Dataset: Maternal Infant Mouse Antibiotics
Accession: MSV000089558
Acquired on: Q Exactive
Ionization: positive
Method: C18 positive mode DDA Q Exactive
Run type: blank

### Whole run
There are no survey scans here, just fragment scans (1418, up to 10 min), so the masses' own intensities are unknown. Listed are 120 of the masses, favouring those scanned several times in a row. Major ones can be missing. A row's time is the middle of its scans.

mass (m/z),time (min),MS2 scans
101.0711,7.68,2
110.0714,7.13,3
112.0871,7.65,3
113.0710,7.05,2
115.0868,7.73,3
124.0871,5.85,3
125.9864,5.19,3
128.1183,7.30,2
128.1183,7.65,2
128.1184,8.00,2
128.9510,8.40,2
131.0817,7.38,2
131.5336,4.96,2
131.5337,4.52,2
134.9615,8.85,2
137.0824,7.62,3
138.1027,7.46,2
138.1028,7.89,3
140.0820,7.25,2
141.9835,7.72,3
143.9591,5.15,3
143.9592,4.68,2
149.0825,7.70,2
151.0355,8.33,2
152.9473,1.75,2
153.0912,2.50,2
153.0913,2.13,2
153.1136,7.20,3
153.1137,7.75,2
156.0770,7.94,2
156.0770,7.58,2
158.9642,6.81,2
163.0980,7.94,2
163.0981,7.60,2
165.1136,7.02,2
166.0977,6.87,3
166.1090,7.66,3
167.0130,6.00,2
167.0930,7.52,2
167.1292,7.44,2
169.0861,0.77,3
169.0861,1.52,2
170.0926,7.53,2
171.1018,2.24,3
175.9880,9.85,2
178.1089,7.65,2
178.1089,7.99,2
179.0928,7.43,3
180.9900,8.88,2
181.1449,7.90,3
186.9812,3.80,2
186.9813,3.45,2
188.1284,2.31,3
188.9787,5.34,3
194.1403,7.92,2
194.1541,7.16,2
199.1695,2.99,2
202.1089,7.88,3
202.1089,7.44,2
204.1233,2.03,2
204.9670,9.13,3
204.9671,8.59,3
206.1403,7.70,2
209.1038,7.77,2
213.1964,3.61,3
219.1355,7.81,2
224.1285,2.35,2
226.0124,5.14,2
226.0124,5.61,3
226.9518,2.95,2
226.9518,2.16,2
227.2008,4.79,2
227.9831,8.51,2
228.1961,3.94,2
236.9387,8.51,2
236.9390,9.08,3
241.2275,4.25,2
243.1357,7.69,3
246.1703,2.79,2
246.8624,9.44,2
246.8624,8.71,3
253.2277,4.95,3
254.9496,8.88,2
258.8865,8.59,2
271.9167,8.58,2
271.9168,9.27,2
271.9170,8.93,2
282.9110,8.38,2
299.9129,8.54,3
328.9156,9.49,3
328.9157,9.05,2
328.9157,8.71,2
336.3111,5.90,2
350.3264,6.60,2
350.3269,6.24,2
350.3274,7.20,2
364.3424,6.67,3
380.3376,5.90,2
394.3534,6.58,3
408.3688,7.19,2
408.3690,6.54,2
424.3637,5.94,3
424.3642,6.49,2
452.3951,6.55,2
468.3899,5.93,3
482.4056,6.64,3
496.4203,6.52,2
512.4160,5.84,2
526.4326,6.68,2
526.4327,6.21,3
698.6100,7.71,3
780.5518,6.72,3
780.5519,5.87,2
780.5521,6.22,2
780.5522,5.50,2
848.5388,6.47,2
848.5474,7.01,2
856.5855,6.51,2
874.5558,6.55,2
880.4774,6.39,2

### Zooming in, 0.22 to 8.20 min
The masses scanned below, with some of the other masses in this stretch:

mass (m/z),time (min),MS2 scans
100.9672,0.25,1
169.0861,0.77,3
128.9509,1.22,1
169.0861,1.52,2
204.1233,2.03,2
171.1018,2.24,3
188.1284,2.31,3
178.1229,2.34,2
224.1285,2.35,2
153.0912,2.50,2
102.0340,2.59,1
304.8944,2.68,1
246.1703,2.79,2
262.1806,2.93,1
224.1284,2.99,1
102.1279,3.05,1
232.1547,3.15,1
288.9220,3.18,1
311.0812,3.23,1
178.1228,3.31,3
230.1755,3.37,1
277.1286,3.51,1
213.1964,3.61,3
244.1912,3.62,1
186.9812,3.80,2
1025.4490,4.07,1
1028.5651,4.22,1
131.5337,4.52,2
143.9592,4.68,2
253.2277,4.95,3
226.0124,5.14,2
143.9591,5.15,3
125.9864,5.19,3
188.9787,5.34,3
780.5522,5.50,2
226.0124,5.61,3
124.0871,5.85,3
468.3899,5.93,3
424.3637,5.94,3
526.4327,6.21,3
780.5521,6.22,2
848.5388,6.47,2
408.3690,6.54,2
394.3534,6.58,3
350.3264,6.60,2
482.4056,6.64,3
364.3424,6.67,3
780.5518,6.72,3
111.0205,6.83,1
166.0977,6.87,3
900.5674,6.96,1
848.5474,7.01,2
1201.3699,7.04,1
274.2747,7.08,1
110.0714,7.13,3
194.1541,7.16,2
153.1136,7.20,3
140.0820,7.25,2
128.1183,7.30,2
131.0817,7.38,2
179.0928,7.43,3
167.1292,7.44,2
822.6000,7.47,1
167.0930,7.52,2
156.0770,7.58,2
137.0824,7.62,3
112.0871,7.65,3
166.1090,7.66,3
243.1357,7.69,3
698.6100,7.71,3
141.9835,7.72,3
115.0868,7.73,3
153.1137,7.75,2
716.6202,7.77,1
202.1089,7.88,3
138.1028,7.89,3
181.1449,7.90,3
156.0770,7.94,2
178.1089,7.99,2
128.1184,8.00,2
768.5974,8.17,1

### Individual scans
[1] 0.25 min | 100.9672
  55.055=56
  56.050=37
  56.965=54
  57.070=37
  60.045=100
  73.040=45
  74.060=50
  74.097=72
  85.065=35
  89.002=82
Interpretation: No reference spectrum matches. No confident formula.

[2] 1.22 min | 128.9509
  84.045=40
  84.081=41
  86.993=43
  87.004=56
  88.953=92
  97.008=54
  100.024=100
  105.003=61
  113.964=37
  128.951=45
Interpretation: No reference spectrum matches. No confident formula.

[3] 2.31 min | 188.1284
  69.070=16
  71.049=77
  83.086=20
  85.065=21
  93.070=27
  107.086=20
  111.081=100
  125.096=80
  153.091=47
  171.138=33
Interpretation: C9H18NO3+; most likely C9H14O3 as [M+NH4]+. No structure assigned. Confidence 0.90.
Peak formulas, by exact mass:
153.091 = C9H13O2+ (H2O + NH3 lost)
125.096 = C8H13O+ (CH5NO2 lost)
111.081 = C7H11O+ (C2H7NO2 lost)
107.086 = C8H11+
93.070 = C7H9+
85.065 = C5H9O+
83.086 = C6H11+
71.049 = C4H7O+
69.070 = C5H9+

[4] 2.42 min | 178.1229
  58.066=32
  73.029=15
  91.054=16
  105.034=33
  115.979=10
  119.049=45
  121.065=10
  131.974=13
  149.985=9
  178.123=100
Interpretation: Ion formula C11H16NO+; adduct and structure open. Confidence 1.00.
Peak formulas, by exact mass:
178.123 = C11H16NO+ precursor
121.065 = C8H9O+ (C3H7N lost)
119.049 = C8H7O+ (C3H9N lost)
105.034 = C7H5O+ (C4H11N lost)
91.054 = C7H7+ (C4H9NO lost)
58.066 = C3H8N+

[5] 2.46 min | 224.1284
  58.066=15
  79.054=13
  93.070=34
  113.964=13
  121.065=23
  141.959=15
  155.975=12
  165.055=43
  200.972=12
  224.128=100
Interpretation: Ion formula C12H18NO3+; adduct and structure open. Confidence 1.00.
Peak formulas, by exact mass:
224.128 = C12H18NO3+ precursor
165.055 = C9H9O3+ (C3H9N lost)
121.065 = C8H9O+
93.070 = C7H9+
79.054 = C6H7+
58.066 = C3H8N+

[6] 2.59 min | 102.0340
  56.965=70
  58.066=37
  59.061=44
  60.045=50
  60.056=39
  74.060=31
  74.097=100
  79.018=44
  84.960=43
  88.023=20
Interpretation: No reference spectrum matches. No confident formula.

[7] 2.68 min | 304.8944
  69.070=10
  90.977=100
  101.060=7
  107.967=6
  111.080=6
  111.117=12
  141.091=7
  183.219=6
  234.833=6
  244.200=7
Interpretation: Reads as inorganic or metal-containing ion. Confidence 0.80.

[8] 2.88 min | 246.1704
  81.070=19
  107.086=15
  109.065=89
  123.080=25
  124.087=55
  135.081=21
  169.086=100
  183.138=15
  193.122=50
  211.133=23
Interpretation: C12H24NO4+; most likely C12H20O4 as [M+NH4]+. No structure assigned. Confidence 0.94.
Peak formulas, by exact mass:
211.133 = C12H19O3+ (H2O + NH3 lost)
193.122 = C12H17O2+ (2 H2O + NH3 lost)
183.138 = C11H19O2+ (CH5NO2 lost)
169.086 = C9H13O3+
135.081 = C9H11O+
123.080 = C8H11O+
109.065 = C7H9O+
107.086 = C8H11+
81.070 = C6H9+

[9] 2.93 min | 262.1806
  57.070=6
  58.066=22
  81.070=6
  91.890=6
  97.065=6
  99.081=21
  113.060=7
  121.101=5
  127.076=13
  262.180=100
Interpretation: Ion formula C16H24NO2+; adduct and structure open. Confidence 0.96.
Peak formulas, by exact mass:
262.180 = C16H24NO2+ precursor
127.076 = C7H11O2+
121.101 = C9H13+
113.060 = C6H9O2+
99.081 = C6H11O+
97.065 = C6H9O+
81.070 = C6H9+
58.066 = C3H8N+
57.070 = C4H9+

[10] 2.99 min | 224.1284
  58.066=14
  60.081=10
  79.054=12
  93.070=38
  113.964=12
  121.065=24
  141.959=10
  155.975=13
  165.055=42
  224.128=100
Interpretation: Ion formula C12H18NO3+; adduct and structure open. Confidence 1.00.
Peak formulas, by exact mass:
224.128 = C12H18NO3+ precursor
165.055 = C9H9O3+ (C3H9N lost)
121.065 = C8H9O+
93.070 = C7H9+
79.054 = C6H7+
60.081 = C3H10N+
58.066 = C3H8N+

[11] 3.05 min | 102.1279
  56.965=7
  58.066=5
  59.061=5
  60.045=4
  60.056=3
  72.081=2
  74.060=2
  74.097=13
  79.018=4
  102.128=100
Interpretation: C6H16N+; most likely C6H15N as [M+H]+. No structure assigned.

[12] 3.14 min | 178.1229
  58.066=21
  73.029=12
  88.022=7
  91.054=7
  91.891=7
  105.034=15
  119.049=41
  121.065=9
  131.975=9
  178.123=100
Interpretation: Ion formula C11H16NO+; adduct and structure open. Confidence 1.00.
Peak formulas, by exact mass:
178.123 = C11H16NO+ precursor
121.065 = C8H9O+ (C3H7N lost)
119.049 = C8H7O+ (C3H9N lost)
105.034 = C7H5O+ (C4H11N lost)
91.054 = C7H7+ (C4H9NO lost)
58.066 = C3H8N+
Chance of each structure for C11H16NO [M]+:
trimethyl(phenacyl)azanium, C[N+](C)(C)CC(=O)c1ccccc1: 32%
not listed: 68%

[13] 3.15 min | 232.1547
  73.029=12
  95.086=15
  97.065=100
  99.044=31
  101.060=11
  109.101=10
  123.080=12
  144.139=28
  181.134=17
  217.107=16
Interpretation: Ion formula C11H22NO4+; adduct and structure open. Confidence 1.00.
Peak formulas, by exact mass:
123.080 = C8H11O+
109.101 = C8H13+
101.060 = C5H9O2+
99.044 = C5H7O2+
97.065 = C6H9O+
95.086 = C7H11+
73.029 = C3H5O2+

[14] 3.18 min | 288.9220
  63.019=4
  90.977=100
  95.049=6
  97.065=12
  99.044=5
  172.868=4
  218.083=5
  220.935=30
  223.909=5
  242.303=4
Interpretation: Reads as inorganic or metal-containing ion. A better scan would help confirm this. Confidence 0.78.

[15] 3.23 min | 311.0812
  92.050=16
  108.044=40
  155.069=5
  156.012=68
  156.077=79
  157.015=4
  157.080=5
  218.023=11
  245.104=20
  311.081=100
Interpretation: [M+H]+, C12H14N4O4S, COc1cc(NS(=O)(=O)c2ccc(N)cc2)nc(OC)n1, Sulfadimethoxine [level 2] Could also be Sulfadoxine (COc1ncnc(NS(=O)(=O)c2ccc(N)cc2)c1OC). Class: Benzenoids / Benzene and substituted derivatives.
Peak formulas, by exact mass:
311.081 = C12H15N4O4S+ precursor
245.104 = C12H13N4O2+ (H2O2S lost)
218.023 = C6H8N3O4S+ (C6H7N lost)
156.077 = C6H10N3O2+
156.012 = C6H6NO2S+
108.044 = C6H6NO+
92.050 = C6H6N+

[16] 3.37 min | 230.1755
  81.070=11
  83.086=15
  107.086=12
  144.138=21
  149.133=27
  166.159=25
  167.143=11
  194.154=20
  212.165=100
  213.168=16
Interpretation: Ion formula C12H24NO3+; adduct and structure open. Confidence 0.98.
Peak formulas, by exact mass:
212.165 = C12H22NO2+ (H2O lost)
194.154 = C12H20NO+ (2 H2O lost)
167.143 = C11H19O+ (CH5NO2 lost)
166.159 = C11H20N+ (CH2O2 + H2O lost)
149.133 = C11H17+
144.138 = C8H18NO+ (C4H6O2 lost)
107.086 = C8H11+
83.086 = C6H11+
81.070 = C6H9+

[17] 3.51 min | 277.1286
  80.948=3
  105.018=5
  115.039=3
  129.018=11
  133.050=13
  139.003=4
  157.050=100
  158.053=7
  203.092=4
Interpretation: Neutral formula C12H20O7 ([M+H]+); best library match Triethyl citrate, SMILES CCOC(=O)CC(O)(CC(=O)OCC)C(=O)OCC. (Carboxylic acids and derivatives).
Peak formulas, by exact mass:
203.092 = C9H15O5+ (C3H6O2 lost)
157.050 = C7H9O4+
133.050 = C5H9O4+
129.018 = C5H5O4+
115.039 = C5H7O3+
105.018 = C3H5O4+

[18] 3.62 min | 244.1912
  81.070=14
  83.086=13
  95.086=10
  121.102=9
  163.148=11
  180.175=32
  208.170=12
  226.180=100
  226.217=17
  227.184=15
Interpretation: C13H26NO3+; most likely C13H25NO3 as [M+H]+. No structure assigned. Confidence 0.93.
Peak formulas, by exact mass:
226.180 = C13H24NO2+ (H2O lost)
208.170 = C13H22NO+ (2 H2O lost)
180.175 = C12H22N+ (CH2O2 + H2O lost)
163.148 = C12H19+
121.102 = C9H13+
95.086 = C7H11+
83.086 = C6H11+
81.070 = C6H9+
Chance of each structure for C13H25NO3 [M+H]+:
13-amino-13-oxotridecanoic acid, NC(=O)CCCCCCCCCCCC(=O)O (in silico): 21%
not listed: 79%

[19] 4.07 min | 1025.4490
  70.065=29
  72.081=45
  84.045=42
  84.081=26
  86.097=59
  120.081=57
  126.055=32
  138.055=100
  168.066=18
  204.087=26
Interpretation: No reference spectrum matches. No confident formula. Fragments with one fitting formula: 168.066 C8H10NO3+, 138.055 C7H8NO2+, 126.055 C6H8NO2+, 120.081 C8H10N+, 86.097 C5H12N+, 84.081 C5H10N+, 84.045 C4H6NO+, 72.081 C4H10N+, 70.065 C4H8N+.

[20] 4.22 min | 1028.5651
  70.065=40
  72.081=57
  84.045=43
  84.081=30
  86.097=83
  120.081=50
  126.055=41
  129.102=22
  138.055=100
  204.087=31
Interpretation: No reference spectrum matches. No confident formula. Fragments with one fitting formula: 138.055 C7H8NO2+, 129.102 C6H13N2O+, 126.055 C6H8NO2+, 120.081 C8H10N+, 86.097 C5H12N+, 84.081 C5H10N+, 84.045 C4H6NO+, 72.081 C4H10N+, 70.065 C4H8N+.

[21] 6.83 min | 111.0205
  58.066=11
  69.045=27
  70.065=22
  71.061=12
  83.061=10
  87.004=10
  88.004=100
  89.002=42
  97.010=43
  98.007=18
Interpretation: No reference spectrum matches. No confident formula.

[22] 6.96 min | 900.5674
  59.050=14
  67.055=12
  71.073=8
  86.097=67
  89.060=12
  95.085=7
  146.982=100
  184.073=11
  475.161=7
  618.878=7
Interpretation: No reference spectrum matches. No confident formula. Fragments with one fitting formula: 95.085 C7H11+, 89.060 C4H9O2+, 86.097 C5H12N+, 67.055 C5H7+, 59.050 C3H7O+.

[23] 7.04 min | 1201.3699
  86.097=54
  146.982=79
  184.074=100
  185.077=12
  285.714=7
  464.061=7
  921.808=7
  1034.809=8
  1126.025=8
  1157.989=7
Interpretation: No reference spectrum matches. No confident formula. Fragments with one fitting formula: 86.097 C5H12N+.

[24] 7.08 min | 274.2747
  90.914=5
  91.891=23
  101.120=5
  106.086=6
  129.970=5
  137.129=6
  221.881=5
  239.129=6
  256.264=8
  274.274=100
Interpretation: Best ion formula, uncertain: C16H36NO2+.

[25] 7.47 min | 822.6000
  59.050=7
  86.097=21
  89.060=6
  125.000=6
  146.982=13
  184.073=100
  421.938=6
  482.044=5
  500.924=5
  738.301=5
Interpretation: Best ion formula, uncertain: C47H85NO8P+.
Peak formulas, by exact mass:
184.073 = C5H15NO4P+
125.000 = C2H6O4P+
86.097 = C5H12N+
59.050 = C3H7O+

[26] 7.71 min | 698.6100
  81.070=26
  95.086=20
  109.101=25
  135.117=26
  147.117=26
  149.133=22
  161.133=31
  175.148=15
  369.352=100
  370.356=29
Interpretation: C45H80NO4+; most likely C45H76O4 as [M+NH4]+. No structure assigned. Confidence 0.79.
Peak formulas, by exact mass:
369.352 = C27H45+
175.148 = C13H19+
161.133 = C12H17+
149.133 = C11H17+
147.117 = C11H15+
135.117 = C10H15+
109.101 = C8H13+
95.086 = C7H11+
81.070 = C6H9+

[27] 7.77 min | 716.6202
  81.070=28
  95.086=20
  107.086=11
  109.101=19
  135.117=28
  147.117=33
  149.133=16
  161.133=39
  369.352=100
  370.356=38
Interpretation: A weak lead: CE 18:1;O3, C45H78O5, [M+NH4]+. Confidence 0.66.
Peak formulas, by exact mass:
369.352 = C27H45+
161.133 = C12H17+
149.133 = C11H17+
147.117 = C11H15+
135.117 = C10H15+
109.101 = C8H13+
107.086 = C8H11+
95.086 = C7H11+
81.070 = C6H9+

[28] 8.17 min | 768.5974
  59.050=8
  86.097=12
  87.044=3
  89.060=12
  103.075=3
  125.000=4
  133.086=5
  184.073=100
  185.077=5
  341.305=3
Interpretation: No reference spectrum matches. No confident formula. Fragments with one fitting formula: 133.086 C6H13O3+, 89.060 C4H9O2+, 86.097 C5H12N+, 59.050 C3H7O+.

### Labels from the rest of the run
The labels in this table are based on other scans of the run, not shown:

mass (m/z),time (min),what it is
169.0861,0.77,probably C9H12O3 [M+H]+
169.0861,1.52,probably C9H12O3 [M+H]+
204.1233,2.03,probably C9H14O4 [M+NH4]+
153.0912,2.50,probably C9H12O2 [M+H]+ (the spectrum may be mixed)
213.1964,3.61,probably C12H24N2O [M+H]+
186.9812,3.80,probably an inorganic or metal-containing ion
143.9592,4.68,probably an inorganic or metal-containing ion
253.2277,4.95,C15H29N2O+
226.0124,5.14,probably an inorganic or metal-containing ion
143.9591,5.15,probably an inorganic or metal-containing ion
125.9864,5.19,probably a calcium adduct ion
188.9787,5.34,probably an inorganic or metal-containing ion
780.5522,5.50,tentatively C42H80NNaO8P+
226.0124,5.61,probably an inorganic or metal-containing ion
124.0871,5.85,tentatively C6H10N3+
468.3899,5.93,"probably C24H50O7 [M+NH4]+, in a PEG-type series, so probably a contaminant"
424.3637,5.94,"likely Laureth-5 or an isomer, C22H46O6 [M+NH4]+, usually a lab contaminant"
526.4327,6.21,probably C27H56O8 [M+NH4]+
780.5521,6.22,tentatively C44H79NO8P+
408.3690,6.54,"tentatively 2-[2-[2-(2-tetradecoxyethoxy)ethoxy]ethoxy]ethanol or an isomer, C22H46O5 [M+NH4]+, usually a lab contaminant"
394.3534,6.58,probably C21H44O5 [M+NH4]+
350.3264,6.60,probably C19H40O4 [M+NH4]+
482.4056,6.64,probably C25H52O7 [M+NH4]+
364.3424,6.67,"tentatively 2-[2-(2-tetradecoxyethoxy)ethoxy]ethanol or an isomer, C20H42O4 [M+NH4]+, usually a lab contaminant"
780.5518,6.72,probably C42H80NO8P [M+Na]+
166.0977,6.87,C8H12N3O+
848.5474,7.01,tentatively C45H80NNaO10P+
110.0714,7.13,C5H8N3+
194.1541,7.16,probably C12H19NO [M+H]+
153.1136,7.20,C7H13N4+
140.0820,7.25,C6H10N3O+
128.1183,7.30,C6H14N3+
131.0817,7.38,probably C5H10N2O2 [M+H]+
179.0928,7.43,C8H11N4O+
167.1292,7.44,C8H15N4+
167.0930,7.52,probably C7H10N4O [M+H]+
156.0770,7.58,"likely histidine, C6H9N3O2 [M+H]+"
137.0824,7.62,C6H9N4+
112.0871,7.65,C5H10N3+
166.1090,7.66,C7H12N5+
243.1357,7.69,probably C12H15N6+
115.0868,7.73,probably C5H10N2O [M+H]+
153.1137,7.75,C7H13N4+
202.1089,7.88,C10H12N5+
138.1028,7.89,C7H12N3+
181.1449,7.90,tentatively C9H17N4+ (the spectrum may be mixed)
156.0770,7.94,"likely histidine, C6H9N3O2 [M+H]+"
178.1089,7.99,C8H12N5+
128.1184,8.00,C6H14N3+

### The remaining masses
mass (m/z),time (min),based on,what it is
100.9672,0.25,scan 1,no label
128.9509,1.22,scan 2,no label
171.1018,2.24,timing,probably [M+H]+ of the molecule that gives 188.1284 (C9H14O3)
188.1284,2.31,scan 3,probably C9H14O3 [M+NH4]+
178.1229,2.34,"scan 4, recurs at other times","C11H16NO+ (perhaps background, or a peak's tail)"
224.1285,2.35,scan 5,C12H18NO3+
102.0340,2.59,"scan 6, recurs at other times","no label (perhaps background, or a peak's tail)"
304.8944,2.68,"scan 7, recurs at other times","probably an inorganic or metal-containing ion (perhaps background, or a peak's tail)"
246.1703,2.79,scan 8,probably C12H20O4 [M+NH4]+
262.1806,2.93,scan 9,C16H24NO2+
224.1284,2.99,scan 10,C12H18NO3+
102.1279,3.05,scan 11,probably C6H15N [M+H]+
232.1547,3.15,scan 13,C11H22NO4+
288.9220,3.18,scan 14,probably an inorganic or metal-containing ion
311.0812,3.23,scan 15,"putatively Sulfadimethoxine or an isomer, C12H14N4O4S [M+H]+, often an added standard"
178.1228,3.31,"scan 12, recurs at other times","C11H16NO+ (perhaps background, or a peak's tail)"
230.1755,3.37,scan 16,C12H24NO3+
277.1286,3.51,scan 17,"putatively Triethyl citrate, C12H20O7 [M+H]+, usually a lab contaminant"
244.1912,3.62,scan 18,probably C13H25NO3 [M+H]+
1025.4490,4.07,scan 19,no label
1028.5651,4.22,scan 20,no label
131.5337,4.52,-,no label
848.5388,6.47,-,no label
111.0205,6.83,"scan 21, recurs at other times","no label (perhaps background, or a peak's tail)"
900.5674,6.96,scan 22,no label
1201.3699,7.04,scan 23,no label
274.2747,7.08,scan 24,tentatively C16H36NO2+
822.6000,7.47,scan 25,tentatively C47H85NO8P+
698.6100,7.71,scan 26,probably C45H76O4 [M+NH4]+
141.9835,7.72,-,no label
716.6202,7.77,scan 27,"tentatively CE 18:1;O3, C45H78O5 [M+NH4]+"
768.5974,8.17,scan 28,no label

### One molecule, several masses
- At 2.31 min, 2 masses probably come from one molecule, C9H14O3: 188.1284 [M+NH4]+ and 171.1018 [M+H]+.